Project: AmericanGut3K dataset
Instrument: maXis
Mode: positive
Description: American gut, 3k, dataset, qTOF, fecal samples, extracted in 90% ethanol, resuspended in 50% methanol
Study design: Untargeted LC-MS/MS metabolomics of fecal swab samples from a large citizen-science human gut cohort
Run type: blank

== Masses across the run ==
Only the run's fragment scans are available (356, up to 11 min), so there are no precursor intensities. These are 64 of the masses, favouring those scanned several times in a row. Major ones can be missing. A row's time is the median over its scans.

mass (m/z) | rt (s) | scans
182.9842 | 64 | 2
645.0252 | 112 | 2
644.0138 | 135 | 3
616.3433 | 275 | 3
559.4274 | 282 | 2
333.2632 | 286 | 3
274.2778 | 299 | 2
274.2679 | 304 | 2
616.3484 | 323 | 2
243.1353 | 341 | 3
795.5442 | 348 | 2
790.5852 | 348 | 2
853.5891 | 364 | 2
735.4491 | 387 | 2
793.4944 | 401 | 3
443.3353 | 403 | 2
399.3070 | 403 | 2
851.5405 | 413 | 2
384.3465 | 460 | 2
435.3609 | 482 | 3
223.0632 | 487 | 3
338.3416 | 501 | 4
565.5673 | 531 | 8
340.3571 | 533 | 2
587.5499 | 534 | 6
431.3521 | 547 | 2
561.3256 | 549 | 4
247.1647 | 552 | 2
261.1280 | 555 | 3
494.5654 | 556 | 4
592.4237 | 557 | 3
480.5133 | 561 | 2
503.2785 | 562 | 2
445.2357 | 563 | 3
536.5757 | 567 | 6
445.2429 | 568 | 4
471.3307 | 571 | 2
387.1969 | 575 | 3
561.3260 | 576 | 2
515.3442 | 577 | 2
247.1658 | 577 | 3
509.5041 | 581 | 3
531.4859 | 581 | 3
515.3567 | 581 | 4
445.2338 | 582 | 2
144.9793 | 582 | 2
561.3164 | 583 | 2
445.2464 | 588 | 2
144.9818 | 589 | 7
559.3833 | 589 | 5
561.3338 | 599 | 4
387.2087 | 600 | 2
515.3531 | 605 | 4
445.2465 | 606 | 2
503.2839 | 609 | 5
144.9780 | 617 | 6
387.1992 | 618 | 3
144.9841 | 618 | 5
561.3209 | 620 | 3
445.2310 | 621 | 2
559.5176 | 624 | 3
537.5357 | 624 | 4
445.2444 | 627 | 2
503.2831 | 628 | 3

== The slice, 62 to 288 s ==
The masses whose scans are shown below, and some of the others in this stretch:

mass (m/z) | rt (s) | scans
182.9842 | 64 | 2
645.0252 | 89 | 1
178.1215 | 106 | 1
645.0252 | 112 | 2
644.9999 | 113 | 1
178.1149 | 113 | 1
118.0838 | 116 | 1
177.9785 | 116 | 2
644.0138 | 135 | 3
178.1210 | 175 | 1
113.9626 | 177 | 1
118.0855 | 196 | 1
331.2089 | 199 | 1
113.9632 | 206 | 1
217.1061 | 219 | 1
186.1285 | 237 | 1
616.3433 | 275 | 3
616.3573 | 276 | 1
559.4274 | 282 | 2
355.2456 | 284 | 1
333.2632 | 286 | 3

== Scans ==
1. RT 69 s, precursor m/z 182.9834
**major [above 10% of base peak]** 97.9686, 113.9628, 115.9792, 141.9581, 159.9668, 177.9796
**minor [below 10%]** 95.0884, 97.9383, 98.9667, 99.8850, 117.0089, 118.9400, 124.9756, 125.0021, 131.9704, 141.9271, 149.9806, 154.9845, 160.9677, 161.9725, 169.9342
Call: Reads as inorganic or metal-containing ion. Confidence 0.80.

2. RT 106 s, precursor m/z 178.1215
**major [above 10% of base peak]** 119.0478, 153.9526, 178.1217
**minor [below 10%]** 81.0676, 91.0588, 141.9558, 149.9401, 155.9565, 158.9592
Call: The ion is C11H16NO+. A better scan would help confirm this.

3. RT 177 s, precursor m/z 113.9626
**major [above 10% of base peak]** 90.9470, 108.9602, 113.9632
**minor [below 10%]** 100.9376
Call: Reads as inorganic or metal-containing ion. Confidence 0.80.

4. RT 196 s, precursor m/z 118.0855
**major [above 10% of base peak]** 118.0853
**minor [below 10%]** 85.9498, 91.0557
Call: The ion is C5H12NO2+.

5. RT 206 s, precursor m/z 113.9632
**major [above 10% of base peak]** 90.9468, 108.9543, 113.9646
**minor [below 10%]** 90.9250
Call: Probably not a sample metabolite as such: iron adduct ion, FeC2H4NO+. A better scan would help confirm this. Confidence 0.89.

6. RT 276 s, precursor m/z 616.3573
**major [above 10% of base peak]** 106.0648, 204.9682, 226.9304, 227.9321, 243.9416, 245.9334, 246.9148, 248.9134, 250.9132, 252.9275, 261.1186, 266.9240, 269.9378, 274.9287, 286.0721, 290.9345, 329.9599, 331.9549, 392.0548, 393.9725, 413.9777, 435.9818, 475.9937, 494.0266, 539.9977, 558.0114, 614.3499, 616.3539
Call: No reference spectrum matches. No formula scored well. Low-mass fragments fit 106.0648 C7H8N+.

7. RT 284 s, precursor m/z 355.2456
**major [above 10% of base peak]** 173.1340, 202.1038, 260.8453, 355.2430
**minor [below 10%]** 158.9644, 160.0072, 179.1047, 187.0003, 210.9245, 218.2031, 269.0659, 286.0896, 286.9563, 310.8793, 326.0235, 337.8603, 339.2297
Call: Ion formula probably C18H36NaO5+. Another ion of the same compound would help confirm this.

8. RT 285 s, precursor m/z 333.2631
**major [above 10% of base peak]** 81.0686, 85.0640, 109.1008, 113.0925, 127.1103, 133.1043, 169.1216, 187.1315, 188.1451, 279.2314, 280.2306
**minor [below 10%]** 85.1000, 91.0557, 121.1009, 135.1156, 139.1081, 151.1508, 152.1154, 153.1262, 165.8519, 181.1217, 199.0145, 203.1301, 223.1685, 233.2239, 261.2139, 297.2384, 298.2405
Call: Ion C18H37O5+, likely [M+H]+ of C18H36O5; structure open. A better scan would help confirm this. Confidence 0.76.
Annotated peaks: m/z 85.0640 C5H9O+; m/z 85.1000 C6H13+; m/z 109.1008 C8H13+; m/z 121.1009 C9H13+; m/z 135.1156 C10H15+; m/z 153.1262 C10H17O+; m/z 169.1216 C10H17O2+; m/z 181.1217 C11H17O2+; m/z 187.1315 C10H19O3+; m/z 279.2314 C18H31O2+ (loss of 3 H2O)

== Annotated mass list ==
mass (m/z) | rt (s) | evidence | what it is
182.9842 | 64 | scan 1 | probably an inorganic or metal-containing ion
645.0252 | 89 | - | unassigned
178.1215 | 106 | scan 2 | probably C11H16NO+
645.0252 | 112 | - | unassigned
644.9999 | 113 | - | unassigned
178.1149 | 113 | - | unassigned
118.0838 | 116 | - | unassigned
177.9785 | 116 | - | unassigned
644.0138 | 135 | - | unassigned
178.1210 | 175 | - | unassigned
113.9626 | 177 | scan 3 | probably an inorganic or metal-containing ion
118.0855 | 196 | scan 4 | probably C5H12NO2+
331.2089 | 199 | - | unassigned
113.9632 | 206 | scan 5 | probably an iron adduct ion
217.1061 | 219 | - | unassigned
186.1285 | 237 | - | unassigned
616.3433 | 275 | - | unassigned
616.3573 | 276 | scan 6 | unassigned
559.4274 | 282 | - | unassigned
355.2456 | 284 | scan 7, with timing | probably [M+Na]+ of the molecule that gives 333.2632 (C18H36O5)
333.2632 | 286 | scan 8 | probably C18H36O5 [M+H]+

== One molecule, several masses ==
- At 286 s, 2 masses probably come from one molecule, C18H36O5: 333.2632 [M+H]+ and 355.2456 [M+Na]+.